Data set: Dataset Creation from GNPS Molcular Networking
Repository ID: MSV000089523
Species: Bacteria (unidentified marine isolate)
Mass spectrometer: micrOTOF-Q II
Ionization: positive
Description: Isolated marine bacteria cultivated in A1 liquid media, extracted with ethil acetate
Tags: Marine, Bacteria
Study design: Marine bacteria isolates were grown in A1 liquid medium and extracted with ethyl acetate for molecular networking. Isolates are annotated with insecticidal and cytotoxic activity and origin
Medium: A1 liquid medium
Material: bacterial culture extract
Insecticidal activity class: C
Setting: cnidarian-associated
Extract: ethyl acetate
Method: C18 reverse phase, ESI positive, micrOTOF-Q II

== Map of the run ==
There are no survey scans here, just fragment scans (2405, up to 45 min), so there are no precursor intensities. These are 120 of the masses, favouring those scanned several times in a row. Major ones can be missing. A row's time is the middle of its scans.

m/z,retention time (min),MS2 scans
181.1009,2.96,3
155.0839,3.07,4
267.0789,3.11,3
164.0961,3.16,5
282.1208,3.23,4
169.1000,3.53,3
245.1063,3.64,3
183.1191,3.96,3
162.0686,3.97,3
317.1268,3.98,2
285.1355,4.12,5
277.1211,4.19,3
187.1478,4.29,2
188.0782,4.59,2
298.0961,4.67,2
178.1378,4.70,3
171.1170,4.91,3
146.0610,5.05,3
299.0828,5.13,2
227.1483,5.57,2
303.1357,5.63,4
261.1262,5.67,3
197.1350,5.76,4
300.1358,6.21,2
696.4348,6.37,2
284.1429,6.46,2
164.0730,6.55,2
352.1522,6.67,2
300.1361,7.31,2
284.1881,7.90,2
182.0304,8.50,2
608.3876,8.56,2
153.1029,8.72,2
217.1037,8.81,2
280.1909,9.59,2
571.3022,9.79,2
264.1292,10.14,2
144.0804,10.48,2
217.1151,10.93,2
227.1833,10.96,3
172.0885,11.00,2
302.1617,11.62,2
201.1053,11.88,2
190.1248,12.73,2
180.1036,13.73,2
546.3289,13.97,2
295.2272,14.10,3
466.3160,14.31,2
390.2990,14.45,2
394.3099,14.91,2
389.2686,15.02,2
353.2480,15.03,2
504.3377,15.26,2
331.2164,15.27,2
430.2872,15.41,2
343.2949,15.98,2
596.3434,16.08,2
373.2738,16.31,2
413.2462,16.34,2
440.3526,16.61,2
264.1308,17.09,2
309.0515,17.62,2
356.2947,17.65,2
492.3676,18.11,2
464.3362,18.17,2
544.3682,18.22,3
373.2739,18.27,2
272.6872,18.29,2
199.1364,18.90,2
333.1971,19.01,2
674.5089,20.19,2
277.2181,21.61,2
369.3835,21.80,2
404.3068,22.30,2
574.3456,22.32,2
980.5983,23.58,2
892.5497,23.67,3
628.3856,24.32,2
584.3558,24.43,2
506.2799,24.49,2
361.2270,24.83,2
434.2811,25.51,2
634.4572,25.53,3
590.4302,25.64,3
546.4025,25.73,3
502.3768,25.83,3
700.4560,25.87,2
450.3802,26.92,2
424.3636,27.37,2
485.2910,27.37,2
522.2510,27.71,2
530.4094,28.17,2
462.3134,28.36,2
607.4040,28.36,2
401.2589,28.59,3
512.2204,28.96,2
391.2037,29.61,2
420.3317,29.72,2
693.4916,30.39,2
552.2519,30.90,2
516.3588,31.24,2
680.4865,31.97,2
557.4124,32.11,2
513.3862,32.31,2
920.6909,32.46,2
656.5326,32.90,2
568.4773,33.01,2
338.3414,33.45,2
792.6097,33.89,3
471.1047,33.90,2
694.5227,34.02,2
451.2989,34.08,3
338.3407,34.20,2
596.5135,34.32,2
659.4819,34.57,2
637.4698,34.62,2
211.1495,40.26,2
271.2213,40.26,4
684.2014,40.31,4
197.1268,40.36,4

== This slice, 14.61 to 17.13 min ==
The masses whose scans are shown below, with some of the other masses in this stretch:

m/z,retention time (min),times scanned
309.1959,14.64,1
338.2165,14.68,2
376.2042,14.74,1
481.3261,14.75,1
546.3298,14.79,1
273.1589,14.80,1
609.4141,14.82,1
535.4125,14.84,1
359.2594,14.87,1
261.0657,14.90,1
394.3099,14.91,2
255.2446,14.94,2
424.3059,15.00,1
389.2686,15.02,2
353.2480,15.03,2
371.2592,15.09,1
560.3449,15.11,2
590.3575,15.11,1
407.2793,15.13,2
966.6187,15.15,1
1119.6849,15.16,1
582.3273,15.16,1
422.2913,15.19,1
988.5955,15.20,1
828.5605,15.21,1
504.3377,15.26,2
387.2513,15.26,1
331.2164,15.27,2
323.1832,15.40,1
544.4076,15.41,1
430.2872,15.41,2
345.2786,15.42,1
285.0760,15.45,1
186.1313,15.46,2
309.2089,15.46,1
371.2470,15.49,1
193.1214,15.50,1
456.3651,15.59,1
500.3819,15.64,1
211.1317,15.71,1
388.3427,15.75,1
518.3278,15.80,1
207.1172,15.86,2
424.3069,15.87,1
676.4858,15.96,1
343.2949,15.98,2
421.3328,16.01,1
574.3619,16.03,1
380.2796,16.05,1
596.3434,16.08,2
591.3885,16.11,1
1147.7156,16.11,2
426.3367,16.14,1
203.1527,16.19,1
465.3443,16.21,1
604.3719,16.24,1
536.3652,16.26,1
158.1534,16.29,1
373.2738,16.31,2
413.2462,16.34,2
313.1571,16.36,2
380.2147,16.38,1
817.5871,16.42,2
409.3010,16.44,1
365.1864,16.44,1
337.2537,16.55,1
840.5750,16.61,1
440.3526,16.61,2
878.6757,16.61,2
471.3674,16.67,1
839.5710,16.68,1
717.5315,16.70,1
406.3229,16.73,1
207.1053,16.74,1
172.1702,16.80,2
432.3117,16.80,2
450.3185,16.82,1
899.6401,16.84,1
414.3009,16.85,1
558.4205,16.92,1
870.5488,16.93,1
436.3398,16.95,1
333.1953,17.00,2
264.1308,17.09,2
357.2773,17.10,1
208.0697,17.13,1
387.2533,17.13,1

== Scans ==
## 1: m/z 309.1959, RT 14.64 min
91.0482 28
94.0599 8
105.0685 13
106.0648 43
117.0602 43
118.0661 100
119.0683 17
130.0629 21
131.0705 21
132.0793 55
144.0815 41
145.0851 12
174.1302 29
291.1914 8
Fragments: 132.0793 C9H10N+, 118.0661 C8H8N+. Best ion formula, uncertain: C20H25N2O+. Confidence 0.60.

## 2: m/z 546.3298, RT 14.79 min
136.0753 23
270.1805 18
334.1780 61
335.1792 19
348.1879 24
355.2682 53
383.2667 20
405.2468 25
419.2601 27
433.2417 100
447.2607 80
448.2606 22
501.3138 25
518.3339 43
Assigned product ions: 518.3339 C27H44N5O5+, 447.2607 C23H35N4O5+, 355.2682 C18H35N4O3+, 334.1780 C17H24N3O4+. Best ion formula, uncertain: C28H44N5O6+. Confidence 0.58.

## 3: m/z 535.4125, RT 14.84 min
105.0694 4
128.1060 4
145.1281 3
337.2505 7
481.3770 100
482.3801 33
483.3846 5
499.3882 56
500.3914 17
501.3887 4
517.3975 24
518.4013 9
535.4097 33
Fragment formulas: 499.3882 C31H51N2O3+, 481.3770 C31H49N2O2+. C31H55N2O5+; most likely C31H54N2O5 as [M+H]+. No structure assigned. Confidence 0.98.
Candidates for C31H54N2O5 [M+H]+, with the chance of each:
- N-acetyl-cadaverine-CA, CC(=O)NCCCCCNC(=O)CCC(C)C1CCC2C3C(O)CC4CC(O)CCC4(C)C3CC(O)C12C (in silico), p=0.10
- CC(=O)NCCCCCNC(=O)CCC(C)C1CCC2C3C(O)C(O)C4CC(O)CCC4(C)C3CCC12C (in silico), p=0.04
- not listed, p=0.86

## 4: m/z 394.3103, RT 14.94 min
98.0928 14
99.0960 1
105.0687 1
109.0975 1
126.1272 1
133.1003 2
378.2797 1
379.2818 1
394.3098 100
Peaks explained: 378.2797 C26H36NO+, 133.1003 C10H13+, 126.1272 C8H16N+. Ion formula C27H40NO+; adduct and structure open.

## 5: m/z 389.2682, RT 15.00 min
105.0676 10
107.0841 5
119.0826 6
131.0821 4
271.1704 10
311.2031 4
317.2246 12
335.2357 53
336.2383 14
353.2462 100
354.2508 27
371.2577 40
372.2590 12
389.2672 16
Assigned product ions: 371.2577 C24H35O3+, 353.2462 C24H33O2+, 335.2357 C24H31O+, 317.2246 C24H29+, 271.1704 C18H23O2+, 105.0676 C8H9+. C24H37O4+; most likely C24H36O4 as [M+H]+. No structure assigned. Confidence 0.80.

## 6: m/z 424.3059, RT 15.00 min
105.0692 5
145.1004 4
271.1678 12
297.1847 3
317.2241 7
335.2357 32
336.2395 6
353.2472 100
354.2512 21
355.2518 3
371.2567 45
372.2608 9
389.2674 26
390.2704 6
Fragment formulas: 371.2567 C24H35O3+, 353.2472 C24H33O2+, 335.2357 C24H31O+. C24H42NO5+; most likely C24H38O5 as [M+NH4]+. No structure assigned. Confidence 0.94. Class: Steroids and steroid derivatives.

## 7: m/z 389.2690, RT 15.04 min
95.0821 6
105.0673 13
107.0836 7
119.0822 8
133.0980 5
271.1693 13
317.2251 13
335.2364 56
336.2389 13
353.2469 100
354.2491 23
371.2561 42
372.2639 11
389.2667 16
Elutes with scan 6, and together they fit one molecule, C24H38O5, as [M+NH4]+ there and [M+H-H2O]+ here. The ion is then C24H37O4+.

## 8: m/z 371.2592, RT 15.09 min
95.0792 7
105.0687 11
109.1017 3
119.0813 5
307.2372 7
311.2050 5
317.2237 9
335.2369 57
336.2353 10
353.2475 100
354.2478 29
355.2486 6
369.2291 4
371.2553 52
Comes out with scan 5, and the two masses fit one molecule, C24H36O4, as [M+H]+ there and [M+H-H2O]+ here. That would make the ion C24H35O3+.

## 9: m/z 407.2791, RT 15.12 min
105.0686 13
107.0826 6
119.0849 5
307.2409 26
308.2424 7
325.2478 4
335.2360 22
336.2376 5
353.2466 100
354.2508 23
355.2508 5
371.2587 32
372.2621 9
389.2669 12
Fragments: 389.2669 C24H37O4+, 371.2587 C24H35O3+, 353.2466 C24H33O2+, 335.2360 C24H31O+, 307.2409 C23H31+, 105.0686 C8H9+. Tentatively 3-alpha-7-beta-12-keto, CC(CCC(=O)O)C1CCC2C3C(O)CC4CC(O)CCC4(C)C3CC(=O)C12C (C24H38O5, [M+H]+). Confidence 0.63. Class: Steroids and steroid derivatives.
Candidates for C24H38O5 [M+H]+, with the chance of each:
- 3-alpha-7-beta-12-keto, CC(CCC(=O)O)C1CCC2C3C(O)CC4CC(O)CCC4(C)C3CC(=O)C12C, p=0.63
- 3alpha,12beta-Dihydroxy-11-oxo-5beta-cholan-24-oic Acid, CC(CCC(=O)O)C1CCC2C3CCC4CC(O)CCC4(C)C3C(=O)C(O)C12C, p=0.04
- 3alpha,9alpha-Dihydroxy-11-oxo-5beta-cholan-24-oic Acid, CC(CCC(=O)O)C1CCC2C3CCC4CC(O)CCC4(C)C3(O)C(=O)CC12C, p=0.03
- CC(CCC(=O)O)C1CCC2C3C(O)C(=O)C4CC(O)CCC4(C)C3CCC12C, p=0.03
- not listed, p=0.27

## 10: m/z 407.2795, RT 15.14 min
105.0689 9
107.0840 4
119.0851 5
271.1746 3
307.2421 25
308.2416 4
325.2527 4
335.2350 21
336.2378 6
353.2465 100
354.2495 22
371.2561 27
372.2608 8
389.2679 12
Peaks explained: 371.2561 C24H35O3+, 353.2465 C24H33O2+, 307.2421 C23H31+. Tentatively 3-alpha-7-beta-12-keto, CC(CCC(=O)O)C1CCC2C3C(O)CC4CC(O)CCC4(C)C3CC(=O)C12C (C24H38O5, [M+H]+). Confidence 0.63.
Candidates for C24H38O5 [M+H]+, with the chance of each:
- 3-alpha-7-beta-12-keto, CC(CCC(=O)O)C1CCC2C3C(O)CC4CC(O)CCC4(C)C3CC(=O)C12C, p=0.63
- 3alpha,12beta-Dihydroxy-11-oxo-5beta-cholan-24-oic Acid, CC(CCC(=O)O)C1CCC2C3CCC4CC(O)CCC4(C)C3C(=O)C(O)C12C, p=0.04
- 3alpha,9alpha-Dihydroxy-11-oxo-5beta-cholan-24-oic Acid, CC(CCC(=O)O)C1CCC2C3CCC4CC(O)CCC4(C)C3(O)C(=O)CC12C, p=0.03
- CC(CCC(=O)O)C1CCC2C3C(O)C(=O)C4CC(O)CCC4(C)C3CCC12C, p=0.03
- not listed, p=0.27

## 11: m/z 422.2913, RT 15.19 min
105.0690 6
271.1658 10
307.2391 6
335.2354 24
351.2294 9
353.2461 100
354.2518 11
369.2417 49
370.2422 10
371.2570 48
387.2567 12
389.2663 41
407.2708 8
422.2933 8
Peaks explained: 369.2417 C24H33O3+, 351.2294 C24H31O2+, 307.2391 C23H31+, 105.0690 C8H9+. C24H40NO5+; most likely C24H36O5 as [M+NH4]+. No structure assigned.

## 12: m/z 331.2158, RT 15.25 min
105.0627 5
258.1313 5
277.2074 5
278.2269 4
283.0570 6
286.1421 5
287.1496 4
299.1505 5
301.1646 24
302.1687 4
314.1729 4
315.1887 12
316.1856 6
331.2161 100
Best ion formula, uncertain: C23H27N2+. A better scan would help confirm this.

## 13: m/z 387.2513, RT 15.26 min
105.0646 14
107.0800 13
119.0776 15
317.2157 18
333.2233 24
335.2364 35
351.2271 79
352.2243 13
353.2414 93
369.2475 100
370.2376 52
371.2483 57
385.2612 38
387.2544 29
Appears at about the same time as scan 11, and together they fit one molecule, C24H36O5, as [M+NH4]+ there and [M+H-H2O]+ here. That would make the ion C24H35O4+.

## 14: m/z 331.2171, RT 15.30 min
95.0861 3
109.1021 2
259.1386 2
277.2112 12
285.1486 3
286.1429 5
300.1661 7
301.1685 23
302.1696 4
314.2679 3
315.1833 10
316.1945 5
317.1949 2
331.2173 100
C23H27N2+; most likely C23H26N2 as [M+H]+. No structure assigned. Confidence 0.86.
Candidates for C23H26N2 [M+H]+, with the chance of each:
- Leucomalachite green, CN(C)c1ccc(C(c2ccccc2)c2ccc(N(C)C)cc2)cc1, p=0.19
- not listed, p=0.81

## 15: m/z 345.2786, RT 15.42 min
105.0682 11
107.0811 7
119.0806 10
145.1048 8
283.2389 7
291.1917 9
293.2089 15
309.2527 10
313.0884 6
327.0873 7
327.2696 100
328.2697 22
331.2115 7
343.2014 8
Assigned product ions: 327.2696 C23H35O+, 309.2527 C23H33+, 105.0682 C8H9+. Best ion formula, uncertain: C23H37O2+. Confidence 0.86.
Candidates for C23H36O2 [M+H]+, with the chance of each:
- Dimepregnen, CC(=O)C1C(C)CC2C3CC(C)C4=CC(O)CCC4(C)C3CCC21C, p=0.25
- CC12CCC(O)CC1CCC1C2CCC23CCCC4(CO4)C2CCC13, p=0.07
- CC12CCC3C4CCC5CC(=O)CCC54CCC3C1(C)CCC(O)C2, p=0.04
- not listed, p=0.64

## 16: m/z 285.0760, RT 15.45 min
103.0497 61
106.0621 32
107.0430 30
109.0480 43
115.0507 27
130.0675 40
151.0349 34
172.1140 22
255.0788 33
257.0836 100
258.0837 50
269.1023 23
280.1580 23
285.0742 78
Best ion formula, uncertain: C16H13O5+. Much of the strong signal is not assigned to this ion.

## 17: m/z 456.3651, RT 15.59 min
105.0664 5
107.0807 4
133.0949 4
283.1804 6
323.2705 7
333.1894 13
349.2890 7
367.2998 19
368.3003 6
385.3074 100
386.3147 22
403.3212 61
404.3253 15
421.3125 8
Fragment formulas: 403.3212 C26H43O3+, 385.3074 C26H41O2+, 367.2998 C26H39O+, 349.2890 C19H41O5+, 323.2705 C24H35+. Tentatively CC(O)C(O)CCC(C)C1CCC2C3C(O)CC4CC(O)CCC4(C)C3CC(O)C12C or a related isomer (C26H46O5, [M+NH4]+). Confidence 0.52. Class: Steroids and steroid derivatives.
Candidates for C26H46O5 [M+NH4]+, with the chance of each:
- CC(O)C(O)CCC(C)C1CCC2C3C(O)CC4CC(O)CCC4(C)C3CC(O)C12C, p=0.26
- CC(CCC(O)CCO)C1CCC2C3C(O)CC4CC(O)CCC4(C)C3CC(O)C12C, p=0.15
- not listed, p=0.59

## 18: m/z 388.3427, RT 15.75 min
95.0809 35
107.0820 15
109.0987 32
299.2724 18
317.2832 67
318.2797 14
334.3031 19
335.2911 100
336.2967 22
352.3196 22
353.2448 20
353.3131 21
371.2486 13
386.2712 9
Assigned ions: 352.3196 C22H42NO2+, 335.2911 C22H39O2+, 317.2832 C22H37O+. Best ion formula, uncertain: C22H46NO4+. Confidence 0.59.

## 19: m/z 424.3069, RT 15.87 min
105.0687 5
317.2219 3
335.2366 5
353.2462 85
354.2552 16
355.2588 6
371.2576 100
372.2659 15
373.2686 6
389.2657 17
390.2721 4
Peaks explained: 389.2657 C24H37O4+, 371.2576 C24H35O3+, 353.2462 C24H33O2+. C24H42NO5+; most likely C24H38O5 as [M+NH4]+. No structure assigned. Confidence 0.95.

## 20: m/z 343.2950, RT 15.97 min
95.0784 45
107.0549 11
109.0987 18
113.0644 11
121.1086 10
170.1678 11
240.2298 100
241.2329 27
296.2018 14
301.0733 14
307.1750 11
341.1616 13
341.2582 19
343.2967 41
Best ion formula, uncertain: C19H39N2O3+.

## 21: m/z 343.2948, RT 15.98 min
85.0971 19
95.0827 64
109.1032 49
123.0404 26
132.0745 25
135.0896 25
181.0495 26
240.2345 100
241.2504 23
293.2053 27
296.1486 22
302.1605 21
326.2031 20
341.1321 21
Peaks explained: 241.2504 C16H33O+, 135.0896 C8H11N2+. Best ion formula, uncertain: C19H39N2O3+. Much of the strong signal is not assigned to this ion.

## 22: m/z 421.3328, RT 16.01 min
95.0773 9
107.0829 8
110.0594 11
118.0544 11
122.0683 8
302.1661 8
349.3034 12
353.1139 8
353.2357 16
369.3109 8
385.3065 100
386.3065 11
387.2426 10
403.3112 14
Best ion formula, uncertain: C26H45O4+. Confidence 0.68.
Candidates for C26H44O4 [M+H]+, with the chance of each:
- Obeticholic acid, CCC1C(O)C2C3CCC(C(C)CCC(=O)O)C3(C)CCC2C2(C)CCC(O)CC12, p=0.26
- CCOC(=O)CCC(C)C1CCC2C3CCC4CC(O)CCC4(C)C3CC(O)C12C, p=0.07
- CCOC(=O)CCC(C)C1CCC2C3C(O)CC4CC(O)CCC4(C)C3CCC12C, p=0.06
- COC(=O)CCC(C)C1CCC2C3C(CCC12C)C1(C)CCC(O)CC1CC3(C)O, p=0.05
- not listed, p=0.56

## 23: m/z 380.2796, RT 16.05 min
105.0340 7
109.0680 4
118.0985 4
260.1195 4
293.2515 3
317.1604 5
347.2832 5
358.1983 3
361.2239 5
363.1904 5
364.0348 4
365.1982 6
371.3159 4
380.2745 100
Best ion formula, uncertain: C22H38NO4+.

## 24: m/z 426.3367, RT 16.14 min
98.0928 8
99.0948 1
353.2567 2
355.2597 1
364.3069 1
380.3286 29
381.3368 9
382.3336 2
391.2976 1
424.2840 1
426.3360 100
Best ion formula, uncertain: C28H44NO2+. Confidence 0.89.

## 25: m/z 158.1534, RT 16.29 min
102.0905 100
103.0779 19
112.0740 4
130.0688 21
C9H20NO+; most likely C9H19NO as [M+H]+. No structure assigned. Confidence 0.83.

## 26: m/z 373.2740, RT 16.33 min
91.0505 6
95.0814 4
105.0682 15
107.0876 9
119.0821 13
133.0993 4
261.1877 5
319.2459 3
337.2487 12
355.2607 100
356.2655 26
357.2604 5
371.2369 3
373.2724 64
Best ion formula, uncertain: C24H37O3+. A better scan would help confirm this. Confidence 0.68.

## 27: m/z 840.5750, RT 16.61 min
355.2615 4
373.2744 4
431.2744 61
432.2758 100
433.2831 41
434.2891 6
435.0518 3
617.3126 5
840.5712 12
Best ion formula, uncertain: C48H80NaO10+. The selected precursor is its M+1 isotope peak. Confidence 0.79.

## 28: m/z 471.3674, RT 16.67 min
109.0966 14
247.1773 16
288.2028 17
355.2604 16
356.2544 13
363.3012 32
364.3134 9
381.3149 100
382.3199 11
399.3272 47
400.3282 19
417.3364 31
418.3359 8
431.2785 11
Fragment formulas: 399.3272 C27H43O2+, 381.3149 C27H41O+. Ion formula C27H51O6+; adduct and structure open. Confidence 0.97.

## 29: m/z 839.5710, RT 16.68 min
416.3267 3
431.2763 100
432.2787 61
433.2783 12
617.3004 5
Ion formula C48H80NaO10+; adduct and structure open. Confidence 0.99.

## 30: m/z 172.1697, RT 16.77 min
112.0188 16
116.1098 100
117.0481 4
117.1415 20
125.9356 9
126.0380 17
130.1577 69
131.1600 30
Best ion formula, uncertain: C10H22NO+. A better scan would help confirm this. Much of the strong signal is not assigned to this ion.

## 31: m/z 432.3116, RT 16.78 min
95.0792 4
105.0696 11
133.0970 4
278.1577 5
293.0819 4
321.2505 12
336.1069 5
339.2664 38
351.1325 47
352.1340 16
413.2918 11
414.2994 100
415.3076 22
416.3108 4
Peaks explained: 414.2994 C26H40NO3+, 339.2664 C24H35O+. Ion formula C26H42NO4+; adduct and structure open. Possibly formed in the source. Confidence 1.00.

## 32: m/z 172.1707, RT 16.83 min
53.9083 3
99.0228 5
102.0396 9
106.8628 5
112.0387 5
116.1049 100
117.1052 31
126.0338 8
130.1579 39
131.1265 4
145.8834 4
Best ion formula, uncertain: C10H22NO+. A better scan would help confirm this. Confidence 0.72.

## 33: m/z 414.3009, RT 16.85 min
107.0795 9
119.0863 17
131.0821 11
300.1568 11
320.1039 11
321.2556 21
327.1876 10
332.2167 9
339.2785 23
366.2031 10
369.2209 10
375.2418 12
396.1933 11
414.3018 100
Ion formula C26H40NO3+; adduct and structure open. Another ion of the same compound would help confirm this.

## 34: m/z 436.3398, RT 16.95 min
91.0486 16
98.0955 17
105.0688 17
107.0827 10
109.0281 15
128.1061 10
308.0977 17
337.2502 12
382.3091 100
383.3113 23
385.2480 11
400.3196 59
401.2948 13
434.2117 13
Assigned product ions: 400.3196 C26H42NO2+, 382.3091 C26H40NO+, 337.2502 C24H33O+, 109.0281 C6H5O2+, 105.0688 C8H9+, 98.0955 C6H12N+. Best ion formula, uncertain: C26H46NO4+. Confidence 0.83.
Candidates for C26H45NO4 [M+H]+, with the chance of each:
- CCNC(=O)CCC(C)C1CCC2C3C(O)C(O)C4CC(O)CCC4(C)C3CCC12C, p=0.19
- CC(N)C(=O)CCC(C)C1CCC2C3C(O)CC4CC(O)CCC4(C)C3CC(O)C12C, p=0.16
- CCNC(=O)CCC(C)C1CCC2C3C(O)CC4CC(O)CCC4(C)C3CC(O)C12C, p=0.08
- CC(CCC(=O)CCN)C1CCC2C3C(O)CC4CC(O)CCC4(C)C3CC(O)C12C, p=0.05
- CNC(=O)CCCC(C)C1CCC2C3C(O)CC4CC(O)CCC4(C)C3CC(O)C12C, p=0.05
- not listed, p=0.47

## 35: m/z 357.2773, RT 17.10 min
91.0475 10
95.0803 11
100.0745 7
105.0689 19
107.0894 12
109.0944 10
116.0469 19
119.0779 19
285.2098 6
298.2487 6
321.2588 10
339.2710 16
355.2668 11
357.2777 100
Best ion formula, uncertain: C24H37O2+. A better scan would help confirm this.

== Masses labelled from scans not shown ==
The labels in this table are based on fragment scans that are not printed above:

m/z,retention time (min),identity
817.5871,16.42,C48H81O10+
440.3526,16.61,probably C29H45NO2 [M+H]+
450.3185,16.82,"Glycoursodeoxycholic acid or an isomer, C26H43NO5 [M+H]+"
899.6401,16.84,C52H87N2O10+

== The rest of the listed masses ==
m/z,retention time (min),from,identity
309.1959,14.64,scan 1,tentatively C20H25N2O+
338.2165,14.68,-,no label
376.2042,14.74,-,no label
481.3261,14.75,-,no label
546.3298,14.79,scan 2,tentatively C28H44N5O6+
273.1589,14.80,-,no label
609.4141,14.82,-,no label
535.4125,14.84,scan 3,probably C31H54N2O5 [M+H]+
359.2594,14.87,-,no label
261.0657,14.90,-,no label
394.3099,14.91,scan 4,probably C27H40NO+
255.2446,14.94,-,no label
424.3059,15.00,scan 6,probably C24H38O5 [M+NH4]+
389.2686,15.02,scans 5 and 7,probably C24H36O4 [M+H]+
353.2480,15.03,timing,probably [M+H-2H2O]+ of the molecule that gives 389.2686 (C24H36O4)
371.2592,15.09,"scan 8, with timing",probably [M+H-2H2O]+ of the molecule that gives 407.2793 (tentatively 3-alpha-7-beta-12-keto)
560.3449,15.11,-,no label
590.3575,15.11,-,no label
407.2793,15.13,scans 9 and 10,"tentatively 3-alpha-7-beta-12-keto, C24H38O5 [M+H]+"
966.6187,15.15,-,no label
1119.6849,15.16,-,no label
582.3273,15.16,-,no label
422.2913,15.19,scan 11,probably C24H36O5 [M+NH4]+
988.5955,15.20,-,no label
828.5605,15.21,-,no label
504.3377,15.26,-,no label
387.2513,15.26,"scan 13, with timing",probably [M+H-H2O]+ of the molecule that gives 422.2913 (C24H36O5)
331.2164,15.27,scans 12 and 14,probably C23H26N2 [M+H]+
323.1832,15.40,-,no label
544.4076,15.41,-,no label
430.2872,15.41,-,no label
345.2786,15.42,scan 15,tentatively C23H37O2+
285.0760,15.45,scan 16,tentatively C16H13O5+ (the spectrum may be mixed)
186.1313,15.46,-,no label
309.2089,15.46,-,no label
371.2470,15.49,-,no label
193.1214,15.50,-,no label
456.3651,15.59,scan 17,"tentatively CC(O)C(O)CCC(C)C1CCC2C3C(O)CC4CC(O)CCC4(C)C3CC(O)C12C or an isomer, C26H46O5 [M+NH4]+"
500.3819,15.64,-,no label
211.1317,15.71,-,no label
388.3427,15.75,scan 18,tentatively C22H46NO4+
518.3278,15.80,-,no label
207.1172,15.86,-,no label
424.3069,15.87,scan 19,probably C24H38O5 [M+NH4]+
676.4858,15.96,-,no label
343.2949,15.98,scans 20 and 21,tentatively C19H39N2O3+
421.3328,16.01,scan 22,tentatively C26H45O4+
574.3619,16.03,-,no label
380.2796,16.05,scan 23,tentatively C22H38NO4+
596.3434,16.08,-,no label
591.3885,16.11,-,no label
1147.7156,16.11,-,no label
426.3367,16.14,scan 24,tentatively C28H44NO2+
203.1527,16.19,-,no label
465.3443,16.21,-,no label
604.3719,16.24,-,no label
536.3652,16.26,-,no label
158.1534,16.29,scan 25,probably C9H19NO [M+H]+
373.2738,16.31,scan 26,tentatively C24H37O3+
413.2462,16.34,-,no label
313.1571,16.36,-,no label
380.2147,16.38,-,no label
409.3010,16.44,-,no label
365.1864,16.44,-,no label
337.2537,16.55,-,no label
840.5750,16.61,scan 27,perhaps an isotope peak of C48H80NaO10+
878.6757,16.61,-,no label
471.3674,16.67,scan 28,C27H51O6+
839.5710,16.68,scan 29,C48H80NaO10+
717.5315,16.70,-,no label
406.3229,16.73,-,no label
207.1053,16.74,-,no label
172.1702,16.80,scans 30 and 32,tentatively C10H22NO+ (the spectrum may be mixed)
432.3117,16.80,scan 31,C26H42NO4+
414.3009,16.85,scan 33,probably C26H40NO3+
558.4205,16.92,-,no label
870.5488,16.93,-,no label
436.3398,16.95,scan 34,tentatively C26H46NO4+
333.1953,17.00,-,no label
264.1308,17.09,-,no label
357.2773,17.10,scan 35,tentatively C24H37O2+
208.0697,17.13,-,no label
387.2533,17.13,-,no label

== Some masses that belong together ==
- At 15.02 min, 2 masses probably come from one molecule, C24H36O4: 389.2686 [M+H]+ and 353.2480 [M+H-2H2O]+.
- At 15.13 min, 2 masses probably come from one molecule, tentatively 3-alpha-7-beta-12-keto (C24H38O5): 407.2793 [M+H]+ and 371.2592 [M+H-2H2O]+.
- At 15.19 min, 2 masses probably come from one molecule, C24H36O5: 422.2913 [M+NH4]+ and 387.2513 [M+H-H2O]+.